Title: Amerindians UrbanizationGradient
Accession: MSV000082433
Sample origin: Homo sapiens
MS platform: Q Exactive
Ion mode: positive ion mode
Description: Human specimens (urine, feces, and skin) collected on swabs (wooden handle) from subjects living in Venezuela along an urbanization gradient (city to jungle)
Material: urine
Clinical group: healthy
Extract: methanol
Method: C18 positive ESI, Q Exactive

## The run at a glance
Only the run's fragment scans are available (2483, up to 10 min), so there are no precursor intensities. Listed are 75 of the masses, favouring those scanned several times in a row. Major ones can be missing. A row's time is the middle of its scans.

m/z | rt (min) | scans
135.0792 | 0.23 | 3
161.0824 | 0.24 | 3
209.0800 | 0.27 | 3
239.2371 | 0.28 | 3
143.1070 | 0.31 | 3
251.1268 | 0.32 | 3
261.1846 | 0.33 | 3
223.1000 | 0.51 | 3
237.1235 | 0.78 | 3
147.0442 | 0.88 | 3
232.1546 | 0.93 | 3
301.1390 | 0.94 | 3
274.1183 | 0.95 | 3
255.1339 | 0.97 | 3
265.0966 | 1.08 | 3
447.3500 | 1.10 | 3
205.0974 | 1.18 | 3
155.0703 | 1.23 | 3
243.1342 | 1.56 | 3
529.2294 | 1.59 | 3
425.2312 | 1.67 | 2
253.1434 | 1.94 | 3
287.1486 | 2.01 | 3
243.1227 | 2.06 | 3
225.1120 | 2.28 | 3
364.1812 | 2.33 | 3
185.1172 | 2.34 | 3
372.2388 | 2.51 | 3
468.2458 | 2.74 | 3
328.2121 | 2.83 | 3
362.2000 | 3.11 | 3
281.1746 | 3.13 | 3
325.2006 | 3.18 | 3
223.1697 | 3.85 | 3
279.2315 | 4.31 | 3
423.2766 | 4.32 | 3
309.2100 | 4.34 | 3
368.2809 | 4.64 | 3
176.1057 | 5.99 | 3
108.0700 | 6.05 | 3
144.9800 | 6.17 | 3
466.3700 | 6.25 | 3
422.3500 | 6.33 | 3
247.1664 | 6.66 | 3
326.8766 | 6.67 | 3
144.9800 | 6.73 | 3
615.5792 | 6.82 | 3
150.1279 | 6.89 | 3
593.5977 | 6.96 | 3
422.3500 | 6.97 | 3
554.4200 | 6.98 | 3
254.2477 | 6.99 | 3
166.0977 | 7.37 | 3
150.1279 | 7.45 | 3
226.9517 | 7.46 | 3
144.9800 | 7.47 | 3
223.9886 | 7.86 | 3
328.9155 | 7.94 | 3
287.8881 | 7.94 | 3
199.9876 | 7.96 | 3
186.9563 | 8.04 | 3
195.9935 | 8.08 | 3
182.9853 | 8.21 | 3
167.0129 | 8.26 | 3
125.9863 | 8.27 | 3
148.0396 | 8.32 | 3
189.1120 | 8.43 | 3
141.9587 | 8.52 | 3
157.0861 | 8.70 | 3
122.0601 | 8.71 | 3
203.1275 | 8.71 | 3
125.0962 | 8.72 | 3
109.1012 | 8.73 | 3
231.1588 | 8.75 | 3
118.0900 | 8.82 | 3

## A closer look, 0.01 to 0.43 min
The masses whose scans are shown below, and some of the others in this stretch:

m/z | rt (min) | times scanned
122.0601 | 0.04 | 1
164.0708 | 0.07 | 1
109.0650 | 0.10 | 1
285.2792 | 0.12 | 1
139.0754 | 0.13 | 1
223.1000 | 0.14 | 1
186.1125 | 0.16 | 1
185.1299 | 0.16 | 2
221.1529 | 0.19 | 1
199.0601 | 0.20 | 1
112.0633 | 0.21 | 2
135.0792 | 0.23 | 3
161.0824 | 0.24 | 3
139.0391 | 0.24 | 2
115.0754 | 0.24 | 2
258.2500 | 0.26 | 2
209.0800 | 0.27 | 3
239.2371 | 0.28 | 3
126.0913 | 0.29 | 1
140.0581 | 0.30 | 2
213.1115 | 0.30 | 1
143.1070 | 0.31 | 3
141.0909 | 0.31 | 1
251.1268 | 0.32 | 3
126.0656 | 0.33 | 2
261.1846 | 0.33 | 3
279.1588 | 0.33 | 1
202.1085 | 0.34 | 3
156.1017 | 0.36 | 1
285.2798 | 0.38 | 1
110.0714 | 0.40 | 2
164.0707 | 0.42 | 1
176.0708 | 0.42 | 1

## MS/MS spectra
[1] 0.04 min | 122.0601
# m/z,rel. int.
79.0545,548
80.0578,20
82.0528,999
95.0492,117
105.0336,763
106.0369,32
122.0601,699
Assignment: The ion is C7H8NO+. Likely class: Benzene and substituted derivatives.
Peak assignments:
122.0601 precursor
105.0336 C7H5O+ (NH3 lost)
95.0492 C6H7O+ (HCN lost)
79.0545 C6H7+ (HNCO lost)

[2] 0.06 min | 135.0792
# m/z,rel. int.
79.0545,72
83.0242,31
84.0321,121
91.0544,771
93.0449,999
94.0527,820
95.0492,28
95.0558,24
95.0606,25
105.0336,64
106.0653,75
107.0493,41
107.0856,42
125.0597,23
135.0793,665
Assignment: By mass alone: 106.0653 C7H8N+, 93.0449 C5H5N2+, 91.0544 C7H7+, 79.0545 C6H7+. Commonly read as 91.0544 (benzyl or tropylium), though other structures fit.

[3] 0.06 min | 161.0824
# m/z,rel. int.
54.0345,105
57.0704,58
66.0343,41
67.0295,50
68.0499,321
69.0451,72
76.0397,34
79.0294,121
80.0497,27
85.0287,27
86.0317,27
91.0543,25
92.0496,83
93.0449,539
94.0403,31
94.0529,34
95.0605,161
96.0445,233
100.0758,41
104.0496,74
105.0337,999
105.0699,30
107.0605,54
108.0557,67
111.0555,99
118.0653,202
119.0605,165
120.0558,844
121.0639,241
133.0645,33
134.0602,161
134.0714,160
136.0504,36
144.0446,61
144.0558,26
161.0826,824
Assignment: Ion formula probably C8H9N4+.
Peak assignments:
161.0826 precursor
134.0714 C7H8N3+ (HCN lost)
121.0639 C6H7N3+•
120.0558 C6H6N3+ (C2H3N lost)
119.0605 C7H7N2+ (CH2N2 lost)
108.0557 C5H6N3+ (C3H3N lost)
107.0605 C6H7N2+ (C2H2N2 lost)
104.0496 C7H6N+ (CH3N3 lost)
95.0605 C5H7N2+ (C3H2N2 lost)
93.0449 C5H5N2+ (C3H4N2 lost)
92.0496 C6H6N+ (C2H3N3 lost)
79.0294 C4H3N2+ (C4H6N2 lost)
69.0451 C3H5N2+ (C5H4N2 lost)
68.0499 C4H6N+ (C4H3N3 lost)
67.0295 C3H3N2+ (C5H6N2 lost)
66.0343 C4H4N+ (C4H5N3 lost)
54.0345 C3H4N+

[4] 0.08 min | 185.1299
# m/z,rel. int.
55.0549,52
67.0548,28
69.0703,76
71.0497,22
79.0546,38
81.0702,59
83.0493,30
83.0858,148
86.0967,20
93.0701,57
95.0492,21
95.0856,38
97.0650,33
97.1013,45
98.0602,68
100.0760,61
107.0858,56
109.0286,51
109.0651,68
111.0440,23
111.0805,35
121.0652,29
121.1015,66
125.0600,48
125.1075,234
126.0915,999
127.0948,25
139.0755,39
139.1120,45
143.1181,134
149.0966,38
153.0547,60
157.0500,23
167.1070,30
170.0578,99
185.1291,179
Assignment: Likely formula C9H16N2O2 ([M+H]+, ion C9H17N2O2+).
Candidates for C9H16N2O2 [M+H]+, with the chance of each:
0.36 N-[3-(2-oxopyrrolidin-1-yl)propyl]acetamide, CC(=O)NCCCN1CCCC1=O
0.64 none of these
Peak assignments:
185.1291 precursor
143.1181 C7H15N2O+ (C2H2O lost)
126.0915 C7H12NO+ (C2H5NO lost)
125.1075 C7H13N2+ (C2H4O2 lost)
125.0600 C7H9O2+ (C2H8N2 lost)
109.0651 C7H9O+ (C2H8N2O lost)
107.0858 C8H11+ (CH6N2O2 lost)
100.0760 C5H10NO+ (C4H7NO lost)
98.0602 C5H8NO+ (C4H9NO lost)
97.1013 C7H13+ (C2H4N2O2 lost)
93.0701 C7H9+ (C2H8N2O2 lost)
83.0858 C6H11+
81.0702 C6H9+
69.0703 C5H9+
55.0549 C4H7+

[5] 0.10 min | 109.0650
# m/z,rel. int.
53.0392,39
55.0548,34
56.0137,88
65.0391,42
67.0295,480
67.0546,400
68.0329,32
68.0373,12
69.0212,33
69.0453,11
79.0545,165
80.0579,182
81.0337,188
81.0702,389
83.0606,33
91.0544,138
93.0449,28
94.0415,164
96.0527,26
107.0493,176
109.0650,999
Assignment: Likely formula C7H8O ([M+H]+, ion C7H9O+).
Peak assignments:
109.0650 precursor
94.0415 C6H6O+•
91.0544 C7H7+ (H2O lost)
81.0702 C6H9+ (CO lost)
81.0337 C5H5O+ (C2H4 lost)
79.0545 C6H7+ (CH2O lost)
67.0546 C5H7+ (C2H2O lost)
65.0391 C5H5+ (C2H4O lost)
55.0548 C4H7+ (C3H2O lost)
53.0392 C4H5+ (C3H4O lost)

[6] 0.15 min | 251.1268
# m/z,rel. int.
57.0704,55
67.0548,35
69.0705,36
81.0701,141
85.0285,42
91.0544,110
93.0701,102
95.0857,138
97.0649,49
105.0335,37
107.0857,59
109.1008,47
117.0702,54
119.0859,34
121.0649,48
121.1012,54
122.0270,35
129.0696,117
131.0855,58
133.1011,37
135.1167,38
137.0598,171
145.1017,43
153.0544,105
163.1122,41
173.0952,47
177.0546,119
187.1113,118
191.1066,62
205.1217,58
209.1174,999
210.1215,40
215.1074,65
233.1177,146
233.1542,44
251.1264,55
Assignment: Reads as magnesium adduct ion (MgC14H17N3+).

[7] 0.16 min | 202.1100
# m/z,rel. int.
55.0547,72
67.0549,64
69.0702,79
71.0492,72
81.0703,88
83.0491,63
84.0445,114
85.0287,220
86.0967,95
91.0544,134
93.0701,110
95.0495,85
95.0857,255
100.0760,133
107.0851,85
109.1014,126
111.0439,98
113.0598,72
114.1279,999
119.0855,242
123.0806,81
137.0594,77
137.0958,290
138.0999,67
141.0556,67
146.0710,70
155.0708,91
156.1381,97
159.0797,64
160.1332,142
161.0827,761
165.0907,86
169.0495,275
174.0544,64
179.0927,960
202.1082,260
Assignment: The ion is C10H12N5+. This scan alone may not settle the call. Some main peaks are unassigned, so the spectrum may be mixed.

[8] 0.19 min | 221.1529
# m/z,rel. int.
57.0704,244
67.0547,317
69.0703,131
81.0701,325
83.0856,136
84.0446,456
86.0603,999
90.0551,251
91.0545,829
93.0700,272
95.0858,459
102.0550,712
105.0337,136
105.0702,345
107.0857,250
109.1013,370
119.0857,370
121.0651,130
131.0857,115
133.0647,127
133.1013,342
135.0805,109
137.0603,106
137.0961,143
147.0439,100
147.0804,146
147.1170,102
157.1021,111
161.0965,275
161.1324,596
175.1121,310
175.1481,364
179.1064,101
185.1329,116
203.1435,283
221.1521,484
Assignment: The ion is C14H21O2+.
Peak assignments:
221.1521 precursor
203.1435 C14H19O+ (H2O lost)
185.1329 C14H17+ (2 H2O lost)
179.1064 C11H15O2+ (C3H6 lost)
175.1481 C13H19+ (CH2O2 lost)
175.1121 C12H15O+ (C2H6O lost)
161.1324 C12H17+ (C2H4O2 lost)
161.0965 C11H13O+ (C3H8O lost)
157.1021 C12H13+
147.1170 C11H15+ (C3H6O2 lost)
147.0804 C10H11O+ (C4H10O lost)
137.0961 C9H13O+ (C5H8O lost)
137.0603 C8H9O2+ (C6H12 lost)
135.0805 C9H11O+ (C5H10O lost)
133.0647 C9H9O+ (C5H12O lost)
131.0857 C10H11+ (C4H10O2 lost)
121.0651 C8H9O+
119.0857 C9H11+
109.1013 C8H13+
107.0857 C8H11+
105.0702 C8H9+
105.0337 C7H5O+
95.0858 C7H11+
93.0700 C7H9+
91.0545 C7H7+
83.0856 C6H11+
81.0701 C6H9+
69.0703 C5H9+
67.0547 C5H7+
57.0704 C4H9+

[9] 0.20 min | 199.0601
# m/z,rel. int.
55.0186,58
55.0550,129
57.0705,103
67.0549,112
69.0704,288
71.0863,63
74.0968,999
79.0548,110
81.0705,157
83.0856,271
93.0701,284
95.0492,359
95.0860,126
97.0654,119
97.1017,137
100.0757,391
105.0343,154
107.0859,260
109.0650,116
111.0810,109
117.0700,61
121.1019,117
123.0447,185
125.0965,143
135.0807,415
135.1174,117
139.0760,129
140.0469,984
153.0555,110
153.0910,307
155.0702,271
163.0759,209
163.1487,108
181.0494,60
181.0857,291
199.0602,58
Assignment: Likely formula C9H10O5 ([M+H]+, ion C9H11O5+).
Candidates for C9H10O5 [M+H]+, with the chance of each:
0.35 Syringic acid, COc1cc(C(=O)O)cc(OC)c1O
0.09 3-Hydroxy-4,5-dimethoxybenzoic acid, COc1cc(C(=O)O)cc(O)c1OC
0.04 3-hydroxy-2,5-dimethoxybenzoic acid, COc1cc(O)c(OC)c(C(=O)O)c1
0.52 none of these
Peak assignments:
199.0602 precursor
181.0494 C9H9O4+ (H2O lost)
155.0702 C8H11O3+ (CO2 lost)
153.0555 C8H9O3+ (CH2O2 lost)
140.0469 C7H8O3+•
123.0447 C7H7O2+ (C2H4O3 lost)
111.0810 C7H11O+ (C2O4 lost)
109.0650 C7H9O+ (C2H2O4 lost)
105.0343 C7H5O+ (C2H6O4 lost)
97.0654 C6H9O+
95.0492 C6H7O+
93.0701 C7H9+
83.0856 C6H11+
81.0705 C6H9+
79.0548 C6H7+
69.0704 C5H9+
67.0549 C5H7+
55.0550 C4H7+
55.0186 C3H3O+

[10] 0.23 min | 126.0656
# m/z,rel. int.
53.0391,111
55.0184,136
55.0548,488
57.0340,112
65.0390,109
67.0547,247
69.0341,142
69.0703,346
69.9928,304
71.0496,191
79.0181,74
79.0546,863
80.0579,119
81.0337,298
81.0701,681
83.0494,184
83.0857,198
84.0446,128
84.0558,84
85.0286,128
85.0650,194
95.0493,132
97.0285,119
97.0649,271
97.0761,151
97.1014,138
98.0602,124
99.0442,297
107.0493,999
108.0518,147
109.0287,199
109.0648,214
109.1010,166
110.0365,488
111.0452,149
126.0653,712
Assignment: The ion is C5H8N3O+. This scan alone may not settle the call.

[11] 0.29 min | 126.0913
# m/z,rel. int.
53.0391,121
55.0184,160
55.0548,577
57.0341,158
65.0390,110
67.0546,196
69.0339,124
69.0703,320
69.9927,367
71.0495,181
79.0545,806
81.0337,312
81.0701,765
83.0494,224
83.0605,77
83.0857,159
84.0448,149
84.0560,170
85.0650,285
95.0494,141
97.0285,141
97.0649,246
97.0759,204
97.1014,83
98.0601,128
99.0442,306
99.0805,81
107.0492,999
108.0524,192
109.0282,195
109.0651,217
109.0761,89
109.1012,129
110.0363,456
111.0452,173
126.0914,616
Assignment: The ion is C7H12NO+. May be an in-source fragment.
Peak assignments:
126.0914 precursor
109.0651 C7H9O+ (NH3 lost)
99.0805 C6H11O+ (HCN lost)
98.0601 C5H8NO+ (C2H4 lost)
97.0649 C6H9O+ (CH3N lost)
95.0494 C6H7O+ (CH5N lost)
85.0650 C5H9O+ (C2H3N lost)
84.0448 C4H6NO+ (C3H6 lost)
83.0857 C6H11+ (HNCO lost)
83.0494 C5H7O+ (C2H5N lost)
81.0701 C6H9+ (CH3NO lost)
81.0337 C5H5O+ (C2H7N lost)
79.0545 C6H7+ (CH5NO lost)
71.0495 C4H7O+ (C3H5N lost)
69.0703 C5H9+ (C2H3NO lost)
69.0339 C4H5O+ (C3H7N lost)
67.0546 C5H7+ (C2H5NO lost)
65.0390 C5H5+ (C2H7NO lost)
57.0341 C3H5O+ (C4H7N lost)
55.0548 C4H7+ (C3H5NO lost)
55.0184 C3H3O+ (C4H9N lost)
53.0391 C4H5+ (C3H7NO lost)

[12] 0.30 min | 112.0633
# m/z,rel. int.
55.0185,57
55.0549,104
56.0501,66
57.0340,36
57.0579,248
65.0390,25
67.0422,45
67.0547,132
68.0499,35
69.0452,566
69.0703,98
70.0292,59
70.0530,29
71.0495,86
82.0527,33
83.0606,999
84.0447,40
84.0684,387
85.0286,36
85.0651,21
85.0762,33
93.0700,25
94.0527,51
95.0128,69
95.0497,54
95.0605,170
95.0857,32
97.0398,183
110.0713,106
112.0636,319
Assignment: Losses from the precursor: CO to 84.0684. By mass alone: 97.0398 C4H5N2O+, 95.0605 C5H7N2+, 83.0606 C4H7N2+, 71.0495 C4H7O+, 70.0292 C3H4NO+, 69.0452 C3H5N2+, 67.0547 C5H7+, 56.0501 C3H6N+, 55.0549 C4H7+, 55.0185 C3H3O+.

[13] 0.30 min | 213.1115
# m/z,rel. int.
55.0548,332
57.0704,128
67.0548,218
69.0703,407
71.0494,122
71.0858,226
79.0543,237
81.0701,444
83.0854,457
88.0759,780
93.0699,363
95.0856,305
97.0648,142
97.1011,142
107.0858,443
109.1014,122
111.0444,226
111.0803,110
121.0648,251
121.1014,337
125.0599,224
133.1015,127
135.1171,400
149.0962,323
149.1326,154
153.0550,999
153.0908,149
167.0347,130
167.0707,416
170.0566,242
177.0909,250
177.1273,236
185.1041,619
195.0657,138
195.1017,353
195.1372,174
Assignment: Likely formula C11H16O4 ([M+H]+, ion C11H17O4+).
Peak assignments:
195.1017 C11H15O3+ (H2O lost)
177.0909 C11H13O2+ (2 H2O lost)
170.0566 C8H10O4+•
167.0707 C9H11O3+ (C2H6O lost)
153.0908 C9H13O2+ (C2H4O2 lost)
153.0550 C8H9O3+ (C3H8O lost)
149.0962 C10H13O+ (CH2O2 + H2O lost)
135.1171 C10H15+ (CH2O4 lost)
125.0599 C7H9O2+ (C4H8O2 lost)
121.0648 C8H9O+ (C3H8O3 lost)
111.0803 C7H11O+
111.0444 C6H7O2+
109.1014 C8H13+
107.0858 C8H11+
97.1011 C7H13+
97.0648 C6H9O+
95.0856 C7H11+
93.0699 C7H9+
83.0854 C6H11+
81.0701 C6H9+
79.0543 C6H7+
71.0858 C5H11+
71.0494 C4H7O+
69.0703 C5H9+
67.0548 C5H7+
57.0704 C4H9+
55.0548 C4H7+

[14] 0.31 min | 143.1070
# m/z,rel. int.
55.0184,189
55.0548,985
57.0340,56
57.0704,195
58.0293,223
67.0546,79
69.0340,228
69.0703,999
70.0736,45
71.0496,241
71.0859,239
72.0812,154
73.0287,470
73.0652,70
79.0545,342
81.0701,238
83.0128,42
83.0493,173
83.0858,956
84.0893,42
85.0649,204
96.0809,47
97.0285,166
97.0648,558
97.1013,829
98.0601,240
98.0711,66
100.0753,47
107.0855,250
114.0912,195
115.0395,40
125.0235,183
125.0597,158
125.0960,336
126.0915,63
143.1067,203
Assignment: Likely formula C8H14O2 ([M+H]+, ion C8H15O2+).
Candidates for C8H14O2 [M+H]+, with the chance of each:
0.10 CCCC1CCCC(=O)O1
0.90 none of these
Peak assignments:
143.1067 precursor
125.0960 C8H13O+ (H2O lost)
107.0855 C8H11+ (2 H2O lost)
97.1013 C7H13+ (CH2O2 lost)
97.0648 C6H9O+ (C2H6O lost)
85.0649 C5H9O+ (C3H6O lost)
83.0858 C6H11+ (C2H4O2 lost)
83.0493 C5H7O+ (C3H8O lost)
81.0701 C6H9+ (C2H6O2 lost)
79.0545 C6H7+
73.0652 C4H9O+ (C4H6O lost)
73.0287 C3H5O2+ (C5H10 lost)
71.0859 C5H11+ (C3H4O2 lost)
71.0496 C4H7O+ (C4H8O lost)
69.0703 C5H9+ (C3H6O2 lost)
69.0340 C4H5O+ (C4H10O lost)
67.0546 C5H7+ (C3H8O2 lost)
57.0704 C4H9+ (C4H6O2 lost)
57.0340 C3H5O+ (C5H10O lost)
55.0548 C4H7+ (C4H8O2 lost)
55.0184 C3H3O+ (C5H12O lost)

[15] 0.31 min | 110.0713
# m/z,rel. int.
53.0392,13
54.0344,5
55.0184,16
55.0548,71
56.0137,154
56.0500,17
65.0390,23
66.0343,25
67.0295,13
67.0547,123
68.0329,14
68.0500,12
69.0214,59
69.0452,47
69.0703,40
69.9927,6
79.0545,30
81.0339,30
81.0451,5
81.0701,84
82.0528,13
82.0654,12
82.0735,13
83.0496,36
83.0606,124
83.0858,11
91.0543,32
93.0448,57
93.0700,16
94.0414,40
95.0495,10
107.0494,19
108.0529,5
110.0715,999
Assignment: The ion is C5H8N3+.

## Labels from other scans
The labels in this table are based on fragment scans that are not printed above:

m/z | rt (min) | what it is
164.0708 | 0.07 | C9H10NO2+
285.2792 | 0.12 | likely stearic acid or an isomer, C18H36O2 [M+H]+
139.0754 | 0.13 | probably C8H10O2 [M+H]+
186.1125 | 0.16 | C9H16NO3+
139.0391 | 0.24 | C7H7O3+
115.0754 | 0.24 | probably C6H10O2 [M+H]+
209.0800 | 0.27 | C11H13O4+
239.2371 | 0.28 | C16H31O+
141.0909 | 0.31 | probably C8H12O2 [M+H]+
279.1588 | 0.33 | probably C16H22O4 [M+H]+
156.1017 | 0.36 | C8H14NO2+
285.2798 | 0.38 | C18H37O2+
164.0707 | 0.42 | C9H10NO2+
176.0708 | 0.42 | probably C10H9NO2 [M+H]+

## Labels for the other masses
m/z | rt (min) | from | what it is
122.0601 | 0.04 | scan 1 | C7H8NO+
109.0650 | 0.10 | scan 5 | probably C7H8O [M+H]+
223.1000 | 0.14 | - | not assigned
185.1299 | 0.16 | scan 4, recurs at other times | probably C9H16N2O2 [M+H]+ (perhaps background, or a peak's tail)
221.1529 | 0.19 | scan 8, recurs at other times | C14H21O2+ (perhaps background, or a peak's tail)
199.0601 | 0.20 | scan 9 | probably C9H10O5 [M+H]+
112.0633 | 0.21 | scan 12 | not assigned
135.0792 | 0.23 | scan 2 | not assigned
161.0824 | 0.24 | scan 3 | tentatively C8H9N4+
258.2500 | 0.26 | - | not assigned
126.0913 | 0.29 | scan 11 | C7H12NO+
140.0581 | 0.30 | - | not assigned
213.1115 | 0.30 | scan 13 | probably C11H16O4 [M+H]+
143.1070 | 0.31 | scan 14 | probably C8H14O2 [M+H]+
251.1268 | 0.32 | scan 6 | probably a magnesium adduct ion
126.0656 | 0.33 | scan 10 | probably C5H8N3O+
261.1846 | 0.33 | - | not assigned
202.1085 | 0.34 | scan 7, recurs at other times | probably C10H12N5+ (the spectrum may be mixed) (perhaps background, or a peak's tail)
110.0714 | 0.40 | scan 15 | probably C5H8N3+